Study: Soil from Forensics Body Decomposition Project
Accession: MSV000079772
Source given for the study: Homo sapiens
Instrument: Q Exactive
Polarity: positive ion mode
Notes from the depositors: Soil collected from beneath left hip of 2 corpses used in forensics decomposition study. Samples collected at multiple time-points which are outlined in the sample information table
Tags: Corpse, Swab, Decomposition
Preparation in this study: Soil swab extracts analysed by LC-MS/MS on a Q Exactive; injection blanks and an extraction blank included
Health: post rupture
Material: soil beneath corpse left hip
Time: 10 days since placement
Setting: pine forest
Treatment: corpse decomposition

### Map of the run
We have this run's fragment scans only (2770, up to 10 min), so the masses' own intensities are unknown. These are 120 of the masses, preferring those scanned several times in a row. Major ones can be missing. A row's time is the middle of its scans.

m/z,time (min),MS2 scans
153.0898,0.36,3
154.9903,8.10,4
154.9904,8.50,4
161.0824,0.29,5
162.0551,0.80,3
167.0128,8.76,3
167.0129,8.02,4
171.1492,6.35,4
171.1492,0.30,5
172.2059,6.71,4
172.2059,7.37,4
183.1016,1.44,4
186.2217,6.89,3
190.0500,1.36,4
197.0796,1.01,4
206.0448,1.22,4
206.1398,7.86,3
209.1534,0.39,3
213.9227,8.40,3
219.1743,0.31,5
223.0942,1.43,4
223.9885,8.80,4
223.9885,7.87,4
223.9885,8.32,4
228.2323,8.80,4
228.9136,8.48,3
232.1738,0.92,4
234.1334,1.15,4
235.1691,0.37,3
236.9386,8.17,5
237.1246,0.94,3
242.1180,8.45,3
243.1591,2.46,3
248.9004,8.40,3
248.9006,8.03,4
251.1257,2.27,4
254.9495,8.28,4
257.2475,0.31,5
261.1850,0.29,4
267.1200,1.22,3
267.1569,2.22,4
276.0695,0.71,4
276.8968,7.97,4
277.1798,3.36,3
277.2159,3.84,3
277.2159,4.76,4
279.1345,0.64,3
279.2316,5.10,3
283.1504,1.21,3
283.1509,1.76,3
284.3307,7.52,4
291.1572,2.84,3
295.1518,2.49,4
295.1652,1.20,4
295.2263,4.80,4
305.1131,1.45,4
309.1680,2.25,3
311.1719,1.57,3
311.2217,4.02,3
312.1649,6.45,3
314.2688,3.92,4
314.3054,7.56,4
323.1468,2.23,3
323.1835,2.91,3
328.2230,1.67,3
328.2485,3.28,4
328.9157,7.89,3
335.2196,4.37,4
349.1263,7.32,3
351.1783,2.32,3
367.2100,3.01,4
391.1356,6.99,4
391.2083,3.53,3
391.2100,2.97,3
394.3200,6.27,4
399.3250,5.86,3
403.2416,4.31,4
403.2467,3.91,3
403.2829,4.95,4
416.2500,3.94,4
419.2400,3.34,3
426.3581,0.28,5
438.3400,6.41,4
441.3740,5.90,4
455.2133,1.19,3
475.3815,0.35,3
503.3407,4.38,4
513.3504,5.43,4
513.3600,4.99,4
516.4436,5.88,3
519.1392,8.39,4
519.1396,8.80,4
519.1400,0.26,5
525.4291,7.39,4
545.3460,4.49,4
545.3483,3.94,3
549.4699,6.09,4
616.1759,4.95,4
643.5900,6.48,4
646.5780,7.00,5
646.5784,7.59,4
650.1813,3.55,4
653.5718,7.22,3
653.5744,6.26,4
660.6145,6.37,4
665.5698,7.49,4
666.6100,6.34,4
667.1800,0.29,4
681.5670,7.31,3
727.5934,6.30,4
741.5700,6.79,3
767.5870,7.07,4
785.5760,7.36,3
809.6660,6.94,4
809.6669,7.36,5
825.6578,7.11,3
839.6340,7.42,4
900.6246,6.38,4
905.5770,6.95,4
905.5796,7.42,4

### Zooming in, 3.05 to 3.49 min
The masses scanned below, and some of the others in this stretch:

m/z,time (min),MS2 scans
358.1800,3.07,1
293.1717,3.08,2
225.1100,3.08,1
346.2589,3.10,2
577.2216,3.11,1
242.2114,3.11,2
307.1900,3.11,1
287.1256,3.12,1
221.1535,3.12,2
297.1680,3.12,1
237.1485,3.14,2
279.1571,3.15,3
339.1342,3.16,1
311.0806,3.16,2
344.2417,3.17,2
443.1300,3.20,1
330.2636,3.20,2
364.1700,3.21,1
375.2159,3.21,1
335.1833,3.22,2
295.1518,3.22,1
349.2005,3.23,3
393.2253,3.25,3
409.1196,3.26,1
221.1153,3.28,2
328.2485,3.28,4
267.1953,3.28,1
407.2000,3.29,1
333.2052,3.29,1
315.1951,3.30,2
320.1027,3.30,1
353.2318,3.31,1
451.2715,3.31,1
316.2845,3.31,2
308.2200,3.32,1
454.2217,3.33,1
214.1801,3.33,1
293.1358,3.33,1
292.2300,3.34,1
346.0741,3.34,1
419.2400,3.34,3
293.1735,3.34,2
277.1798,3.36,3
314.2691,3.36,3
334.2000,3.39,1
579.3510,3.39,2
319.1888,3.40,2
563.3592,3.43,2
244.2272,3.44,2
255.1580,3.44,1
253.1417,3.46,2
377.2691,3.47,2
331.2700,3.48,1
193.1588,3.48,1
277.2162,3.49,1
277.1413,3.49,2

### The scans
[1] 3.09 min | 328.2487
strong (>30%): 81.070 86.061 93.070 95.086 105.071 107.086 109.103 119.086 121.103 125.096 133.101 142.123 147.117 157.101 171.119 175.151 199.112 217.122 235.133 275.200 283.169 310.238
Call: Precursor loses H2O to 310.238. Small ions: 119.086 C9H11+, 107.086 C8H11+, 95.086 C7H11+, 93.070 C7H9+, 86.061 C4H8NO+, 81.070 C6H9+.

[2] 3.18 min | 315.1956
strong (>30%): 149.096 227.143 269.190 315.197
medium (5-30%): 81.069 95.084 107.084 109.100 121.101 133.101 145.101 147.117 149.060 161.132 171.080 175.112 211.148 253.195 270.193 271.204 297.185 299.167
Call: Ion formula C20H27O3+; adduct and structure open.
Annotated peaks: 315.197: C20H27O3+ precursor; 297.185: C20H25O2+ loss of H2O; 271.204: C19H27O+ loss of CO2; 269.190: C19H25O+ loss of CH2O2; 253.195: C19H25+ loss of CH2O3; 227.143: C16H19O+ loss of C4H8O2; 211.148: C16H19+; 175.112: C12H15O+; 171.080: C12H11O+; 161.132: C12H17+; 149.096: C10H13O+; 149.060: C9H9O2+; 81.069: C6H9+

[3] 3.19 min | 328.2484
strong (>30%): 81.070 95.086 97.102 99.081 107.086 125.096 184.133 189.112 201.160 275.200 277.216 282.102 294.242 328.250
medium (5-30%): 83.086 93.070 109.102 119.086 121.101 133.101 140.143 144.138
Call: Ion formula probably C18H34NO4+.
Annotated peaks: 328.250: C18H34NO4+ precursor; 275.200: C18H27O2+ loss of 2 H2O + NH3; 189.112: C9H17O4+; 184.133: C10H18NO2+; 144.138: C8H18NO+; 140.143: C9H18N+; 125.096: C8H13O+; 119.086: C9H11+; 109.102: C8H13+; 107.086: C8H11+; 99.081: C6H11O+; 97.102: C7H13+; 95.086: C7H11+; 93.070: C7H9+; 83.086: C6H11+; 81.070: C6H9+

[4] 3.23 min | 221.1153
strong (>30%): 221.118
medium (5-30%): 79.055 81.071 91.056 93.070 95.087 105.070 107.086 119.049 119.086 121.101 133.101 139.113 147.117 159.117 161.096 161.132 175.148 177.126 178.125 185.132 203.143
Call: Ion formula C13H17O3+; adduct and structure open.
Annotated peaks: 221.118: C13H17O3+ precursor; 161.096: C11H13O+ loss of C2H4O2; 119.086: C9H11+; 119.049: C8H7O+; 107.086: C8H11+; 105.070: C8H9+; 93.070: C7H9+; 81.071: C6H9+; 79.055: C6H7+

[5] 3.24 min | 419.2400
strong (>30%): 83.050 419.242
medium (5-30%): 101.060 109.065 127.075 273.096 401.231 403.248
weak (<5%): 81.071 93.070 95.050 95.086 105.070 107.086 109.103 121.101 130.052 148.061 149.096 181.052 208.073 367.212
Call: Precursor loses H2O to 401.231. Small ions: 107.086 C8H11+, 105.070 C8H9+, 95.086 C7H11+, 93.070 C7H9+, 83.050 C5H7O+, 81.071 C6H9+. Tentative formulas, best first: C19H35N2O8+ 0.17.

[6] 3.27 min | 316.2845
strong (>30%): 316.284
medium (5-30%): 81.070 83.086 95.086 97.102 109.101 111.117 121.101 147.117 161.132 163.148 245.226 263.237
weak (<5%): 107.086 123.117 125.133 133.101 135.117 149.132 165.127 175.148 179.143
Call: Ion formula C18H38NO3+; adduct and structure open.
Annotated peaks: 316.284: C18H38NO3+ precursor; 263.237: C18H31O+ loss of 2 H2O + NH3; 245.226: C18H29+; 165.127: C11H17O+; 163.148: C12H19+; 161.132: C12H17+; 149.132: C11H17+; 125.133: C9H17+; 123.117: C9H15+; 111.117: C8H15+; 109.101: C8H13+; 107.086: C8H11+; 97.102: C7H13+; 95.086: C7H11+; 83.086: C6H11+; 81.070: C6H9+

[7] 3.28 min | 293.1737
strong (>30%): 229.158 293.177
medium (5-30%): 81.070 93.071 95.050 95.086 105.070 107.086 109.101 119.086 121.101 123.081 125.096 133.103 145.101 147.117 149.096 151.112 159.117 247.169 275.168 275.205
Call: Ion formula C17H25O4+; adduct and structure open.
Annotated peaks: 293.177: C17H25O4+ precursor; 247.169: C16H23O2+ loss of CH2O2; 229.158: C16H21O+ loss of CH2O2 + H2O; 151.112: C10H15O+; 149.096: C10H13O+; 125.096: C8H13O+; 123.081: C8H11O+; 119.086: C9H11+; 109.101: C8H13+; 107.086: C8H11+; 105.070: C8H9+; 95.086: C7H11+; 95.050: C6H7O+; 81.070: C6H9+

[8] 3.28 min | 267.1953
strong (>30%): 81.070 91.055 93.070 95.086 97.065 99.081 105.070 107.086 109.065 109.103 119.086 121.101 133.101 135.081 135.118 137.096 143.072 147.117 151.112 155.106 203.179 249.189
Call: Ion C16H27O3+, likely [M+H]+ of C16H26O3; structure open.
Ranked candidates for C16H26O3 [M+H]+: 9-(5-propylfuran-2-yl)nonanoic acid, CCCc1ccc(CCCCCCCCC(=O)O)o1 0.12; 5-Butyl-2-furanoctanoic acid, CCCCc1ccc(CCCCCCCC(=O)O)o1 0.12; something else 0.76
Annotated peaks: 203.179: C15H23+ loss of CH2O2 + H2O; 155.106: C9H15O2+; 151.112: C10H15O+; 137.096: C9H13O+; 135.081: C9H11O+; 119.086: C9H11+; 109.065: C7H9O+; 107.086: C8H11+; 105.070: C8H9+; 99.081: C6H11O+; 97.065: C6H9O+; 95.086: C7H11+; 93.070: C7H9+; 91.055: C7H7+; 81.070: C6H9+

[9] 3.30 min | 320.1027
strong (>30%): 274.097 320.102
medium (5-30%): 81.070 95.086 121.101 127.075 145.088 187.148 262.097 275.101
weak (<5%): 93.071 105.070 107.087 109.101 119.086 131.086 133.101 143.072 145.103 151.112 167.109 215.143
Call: Precursor loses CH2O2 to 274.097. Small ions: 131.086 C10H11+, 119.086 C9H11+, 109.101 C8H13+, 105.070 C8H9+, 95.086 C7H11+, 81.070 C6H9+.

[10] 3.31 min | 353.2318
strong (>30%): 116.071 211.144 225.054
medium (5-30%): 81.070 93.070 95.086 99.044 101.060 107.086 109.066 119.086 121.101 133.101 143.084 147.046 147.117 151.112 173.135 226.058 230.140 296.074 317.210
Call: Ion formula probably C20H33O5+.
Annotated peaks: 317.210: C20H29O3+ loss of 2 H2O; 151.112: C10H15O+; 119.086: C9H11+; 107.086: C8H11+; 101.060: C5H9O2+; 99.044: C5H7O2+; 95.086: C7H11+; 93.070: C7H9+; 81.070: C6H9+

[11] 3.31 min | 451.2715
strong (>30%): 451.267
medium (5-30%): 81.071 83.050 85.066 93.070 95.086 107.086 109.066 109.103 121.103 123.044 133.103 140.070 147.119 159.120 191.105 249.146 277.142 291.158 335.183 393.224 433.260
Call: Small ions: 109.066 C7H9O+, 107.086 C8H11+, 95.086 C7H11+, 93.070 C7H9+, 81.071 C6H9+.

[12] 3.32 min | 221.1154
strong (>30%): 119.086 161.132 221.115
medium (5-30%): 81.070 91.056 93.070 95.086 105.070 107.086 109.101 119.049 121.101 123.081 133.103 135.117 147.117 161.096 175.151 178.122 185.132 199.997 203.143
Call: Ion formula probably C11H18NaO3+.
Annotated peaks: 221.115: C11H18NaO3+ precursor; 161.096: C11H13O+; 123.081: C8H11O+ loss of C3H7NaO2; 119.086: C9H11+; 119.049: C8H7O+; 109.101: C8H13+; 107.086: C8H11+; 105.070: C8H9+; 95.086: C7H11+; 93.070: C7H9+; 81.070: C6H9+

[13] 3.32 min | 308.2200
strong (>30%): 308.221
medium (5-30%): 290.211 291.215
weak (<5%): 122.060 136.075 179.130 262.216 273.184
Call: Ion C18H30NO3+, likely [M+H]+ of C18H29NO3; structure open.
Ranked candidates for C18H29NO3 [M+H]+: 1-hydroxy-12-(5-hydroxy-6-methylpyridin-2-yl)dodecan-6-one, Cc1nc(CCCCCCC(=O)CCCCCO)ccc1O 0.06; 12-(4-hydroxyanilino)dodecanoic acid, O=C(O)CCCCCCCCCCCNc1ccc(O)cc1 0.04; O=C(O)CC1(CN2CC3(CCCCC3)CC2=O)CCCCC1 0.03; something else 0.87
Annotated peaks: 308.221: C18H30NO3+ precursor; 290.211: C18H28NO2+ loss of H2O; 262.216: C17H28NO+ loss of CH2O2

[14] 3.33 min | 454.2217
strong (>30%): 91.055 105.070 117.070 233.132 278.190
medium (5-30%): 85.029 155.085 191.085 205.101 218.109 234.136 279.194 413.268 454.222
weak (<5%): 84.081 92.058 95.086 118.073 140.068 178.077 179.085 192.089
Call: Likely C[N+](C)(CCC=C1c2ccccc2CCc2ccccc21)C1OC(C(=O)[O-])C(O)C(O)C1O (C26H31NO6, [M+H]+).
Ranked candidates for C26H31NO6 [M+H]+: C[N+](C)(CCC=C1c2ccccc2CCc2ccccc21)C1OC(C(=O)[O-])C(O)C(O)C1O 0.76; something else 0.24
Annotated peaks: 454.222: C26H32NO6+ precursor; 278.190: C20H24N+; 233.132: C18H17+ (*CCC=C1c2ccccc2CCc2ccccc21); 205.101: C16H13+ (*C=C1c2ccccc2CCc2ccccc21); 191.085: C15H11+; 155.085: C12H11+; 117.070: C9H9+; 105.070: C8H9+; 91.055: C7H7+ benzyl/tropylium; 85.029: C4H5O2+

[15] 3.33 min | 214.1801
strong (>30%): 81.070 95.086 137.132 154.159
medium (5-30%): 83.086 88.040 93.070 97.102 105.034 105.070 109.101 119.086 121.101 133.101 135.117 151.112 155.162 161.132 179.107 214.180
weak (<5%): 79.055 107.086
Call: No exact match. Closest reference: FA 12:1;O ([M+H]+ 215.1642), shifted by -0.9840 (+HN -O). Formula C12H23NO2, [M+H]+. The link is tentative.
Annotated peaks: 214.180: C12H24NO2+ precursor; 161.132: C12H17+ loss of 2 H2O + NH3; 154.159: C10H20N+ loss of C2H4O2; 137.132: C10H17+ loss of C2H7NO2; 119.086: C9H11+; 109.101: C8H13+; 107.086: C8H11+; 105.070: C8H9+; 97.102: C7H13+; 95.086: C7H11+; 93.070: C7H9+; 83.086: C6H11+; 81.070: C6H9+; 79.055: C6H7+

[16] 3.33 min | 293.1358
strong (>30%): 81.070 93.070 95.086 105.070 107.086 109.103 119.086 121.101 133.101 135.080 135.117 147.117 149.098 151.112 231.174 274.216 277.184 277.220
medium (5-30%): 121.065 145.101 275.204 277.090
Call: Ion formula probably C16H21O5+. The call may need more than this one scan.
Annotated peaks: 151.112: C10H15O+; 135.080: C9H11O+; 121.065: C8H9O+; 119.086: C9H11+; 107.086: C8H11+; 105.070: C8H9+; 95.086: C7H11+; 93.070: C7H9+; 81.070: C6H9+

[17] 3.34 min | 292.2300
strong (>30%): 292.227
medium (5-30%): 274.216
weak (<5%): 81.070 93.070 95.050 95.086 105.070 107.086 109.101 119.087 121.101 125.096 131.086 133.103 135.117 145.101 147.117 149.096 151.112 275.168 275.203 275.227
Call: Small ions: 81.070 C6H9+.

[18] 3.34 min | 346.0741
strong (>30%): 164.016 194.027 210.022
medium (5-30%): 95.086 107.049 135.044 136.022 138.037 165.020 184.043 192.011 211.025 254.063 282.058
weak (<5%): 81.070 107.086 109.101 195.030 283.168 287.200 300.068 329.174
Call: Tentatively O=C(O)CN1C(=O)C(O)C(c2ccc(O)cc2)Sc2ccccc21 (C17H15NO5S, [M+H]+). Class: Benzothiazepines.
Ranked candidates for C17H15NO5S [M+H]+: O=C(O)CN1C(=O)C(O)C(c2ccc(O)cc2)Sc2ccccc21 0.66; something else 0.34
Annotated peaks: 300.068: C16H14NO3S+ loss of CH2O2; 282.058: C16H12NO2S+ loss of CH2O2 + H2O; 254.063: C15H12NOS+ loss of C2H4O4; 210.022: C9H8NO3S+; 194.027: C9H8NO2S+; 192.011: C9H6NO2S+; 184.043: C8H10NO2S+; 164.016: C8H6NOS+; 138.037: C7H8NS+; 136.022: C7H6NS+; 135.044: C8H7O2+; 107.086: C8H11+; 107.049: C7H7O+; 95.086: C7H11+

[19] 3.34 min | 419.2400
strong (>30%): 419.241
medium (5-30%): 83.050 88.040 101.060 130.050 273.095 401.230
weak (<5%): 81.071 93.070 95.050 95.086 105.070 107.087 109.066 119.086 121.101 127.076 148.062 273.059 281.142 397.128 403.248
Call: Precursor loses H2O to 401.230. Small ions: 130.050 C5H8NO3+, 119.086 C9H11+, 105.070 C8H9+, 95.086 C7H11+, 95.050 C6H7O+, 93.070 C7H9+, 88.040 C3H6NO2+, 83.050 C5H7O+.

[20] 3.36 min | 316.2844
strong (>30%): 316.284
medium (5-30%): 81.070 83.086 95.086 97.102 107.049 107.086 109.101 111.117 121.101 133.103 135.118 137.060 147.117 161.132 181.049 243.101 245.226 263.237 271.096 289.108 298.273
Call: Ion formula C18H38NO3+; adduct and structure open.
Annotated peaks: 316.284: C18H38NO3+ precursor; 298.273: C18H36NO2+ loss of H2O; 263.237: C18H31O+ loss of 2 H2O + NH3; 245.226: C18H29+; 161.132: C12H17+; 111.117: C8H15+; 109.101: C8H13+; 107.086: C8H11+; 107.049: C7H7O+; 97.102: C7H13+; 95.086: C7H11+; 83.086: C6H11+; 81.070: C6H9+

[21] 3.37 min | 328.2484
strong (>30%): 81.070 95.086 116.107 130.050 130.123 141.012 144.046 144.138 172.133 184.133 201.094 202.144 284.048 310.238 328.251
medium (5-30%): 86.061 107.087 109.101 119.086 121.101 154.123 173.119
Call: Ion formula probably C18H34NO4+.
Annotated peaks: 328.251: C18H34NO4+ precursor; 310.238: C18H32NO3+ loss of H2O; 202.144: C10H20NO3+; 184.133: C10H18NO2+; 173.119: C12H15N+•; 172.133: C9H18NO2+; 154.123: C9H16NO+; 144.138: C8H18NO+; 130.123: C7H16NO+; 130.050: C5H8NO3+; 119.086: C9H11+; 116.107: C6H14NO+; 109.101: C8H13+; 95.086: C7H11+; 86.061: C4H8NO+; 81.070: C6H9+

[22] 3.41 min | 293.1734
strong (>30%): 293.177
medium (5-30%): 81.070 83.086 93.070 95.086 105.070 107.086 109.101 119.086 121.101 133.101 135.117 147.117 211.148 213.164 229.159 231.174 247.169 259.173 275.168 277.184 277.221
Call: Ion formula C17H25O4+; adduct and structure open.
Annotated peaks: 293.177: C17H25O4+ precursor; 247.169: C16H23O2+ loss of CH2O2; 231.174: C16H23O+ loss of CH2O3; 229.159: C16H21O+ loss of CH2O2 + H2O; 213.164: C16H21+ loss of CH4O4; 211.148: C16H19+; 119.086: C9H11+; 109.101: C8H13+; 107.086: C8H11+; 105.070: C8H9+; 95.086: C7H11+; 93.070: C7H9+; 83.086: C6H11+; 81.070: C6H9+

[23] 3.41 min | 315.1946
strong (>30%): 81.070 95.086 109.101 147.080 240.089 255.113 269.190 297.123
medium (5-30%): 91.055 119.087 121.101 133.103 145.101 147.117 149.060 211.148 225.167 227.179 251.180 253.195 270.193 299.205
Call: Precursor loses CH2O2 to 269.190, CH2O2 + H2O to 251.180. Small ions: 109.101 C8H13+, 95.086 C7H11+, 91.055 C7H7+, 81.070 C6H9+.

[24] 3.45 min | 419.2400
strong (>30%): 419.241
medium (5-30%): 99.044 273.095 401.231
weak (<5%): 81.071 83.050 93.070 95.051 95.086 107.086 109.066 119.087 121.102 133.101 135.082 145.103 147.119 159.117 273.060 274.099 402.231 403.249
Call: Precursor loses H2O to 401.231. Small ions: 107.086 C8H11+, 95.086 C7H11+, 93.070 C7H9+, 83.050 C5H7O+.

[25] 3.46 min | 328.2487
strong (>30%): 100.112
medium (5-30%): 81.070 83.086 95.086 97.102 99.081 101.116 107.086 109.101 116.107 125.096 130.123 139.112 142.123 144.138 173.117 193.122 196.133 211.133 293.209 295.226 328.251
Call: Ion formula C18H34NO4+; adduct and structure open.
Annotated peaks: 328.251: C18H34NO4+ precursor; 211.133: C12H19O3+; 196.133: C11H18NO2+; 173.117: C9H17O3+; 144.138: C8H18NO+; 142.123: C8H16NO+; 139.112: C9H15O+; 130.123: C7H16NO+; 125.096: C8H13O+; 116.107: C6H14NO+; 109.101: C8H13+; 107.086: C8H11+; 100.112: C6H14N+; 99.081: C6H11O+; 97.102: C7H13+; 95.086: C7H11+; 83.086: C6H11+; 81.070: C6H9+

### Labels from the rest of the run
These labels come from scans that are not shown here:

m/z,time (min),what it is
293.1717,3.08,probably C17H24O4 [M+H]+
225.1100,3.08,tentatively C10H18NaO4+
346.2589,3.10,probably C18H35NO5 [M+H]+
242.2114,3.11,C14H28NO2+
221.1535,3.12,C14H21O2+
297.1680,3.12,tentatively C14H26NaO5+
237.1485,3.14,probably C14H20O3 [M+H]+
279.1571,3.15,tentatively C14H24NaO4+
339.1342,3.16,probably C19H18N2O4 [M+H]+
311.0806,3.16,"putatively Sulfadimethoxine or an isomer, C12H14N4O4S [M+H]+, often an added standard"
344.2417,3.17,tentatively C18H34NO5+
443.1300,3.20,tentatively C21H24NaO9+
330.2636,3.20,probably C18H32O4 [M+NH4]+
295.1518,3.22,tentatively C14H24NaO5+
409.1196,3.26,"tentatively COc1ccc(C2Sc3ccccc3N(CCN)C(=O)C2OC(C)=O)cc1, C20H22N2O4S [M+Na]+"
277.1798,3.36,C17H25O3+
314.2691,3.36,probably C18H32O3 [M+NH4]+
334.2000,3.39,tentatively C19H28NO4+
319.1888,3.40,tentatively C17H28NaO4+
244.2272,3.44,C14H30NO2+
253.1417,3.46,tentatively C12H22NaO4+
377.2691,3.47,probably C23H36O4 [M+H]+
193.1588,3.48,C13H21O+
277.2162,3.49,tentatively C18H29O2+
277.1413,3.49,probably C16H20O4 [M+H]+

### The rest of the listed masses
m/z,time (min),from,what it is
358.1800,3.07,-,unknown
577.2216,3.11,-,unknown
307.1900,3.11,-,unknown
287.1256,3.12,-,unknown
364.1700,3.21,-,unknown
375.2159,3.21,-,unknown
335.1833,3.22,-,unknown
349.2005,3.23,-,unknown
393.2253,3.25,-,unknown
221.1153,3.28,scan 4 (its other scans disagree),C13H17O3+
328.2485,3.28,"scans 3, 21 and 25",tentatively C18H34NO4+
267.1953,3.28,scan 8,probably C16H26O3 [M+H]+
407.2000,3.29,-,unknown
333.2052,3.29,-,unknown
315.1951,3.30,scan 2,C20H27O3+
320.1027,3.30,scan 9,unknown
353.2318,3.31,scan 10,tentatively C20H33O5+
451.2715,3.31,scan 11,unknown
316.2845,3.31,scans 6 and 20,C18H38NO3+
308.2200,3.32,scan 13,probably C18H29NO3 [M+H]+
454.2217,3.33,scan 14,"likely C[N+](C)(CCC=C1c2ccccc2CCc2ccccc21)C1OC(C(=O)[O-])C(O)C(O)C1O, C26H31NO6 [M+H]+"
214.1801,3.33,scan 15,probably C12H23NO2 [M+H]+
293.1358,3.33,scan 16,tentatively C16H21O5+
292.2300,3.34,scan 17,unknown
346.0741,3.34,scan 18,"tentatively O=C(O)CN1C(=O)C(O)C(c2ccc(O)cc2)Sc2ccccc21, C17H15NO5S [M+H]+"
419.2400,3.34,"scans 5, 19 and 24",unknown
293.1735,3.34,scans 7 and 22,C17H25O4+
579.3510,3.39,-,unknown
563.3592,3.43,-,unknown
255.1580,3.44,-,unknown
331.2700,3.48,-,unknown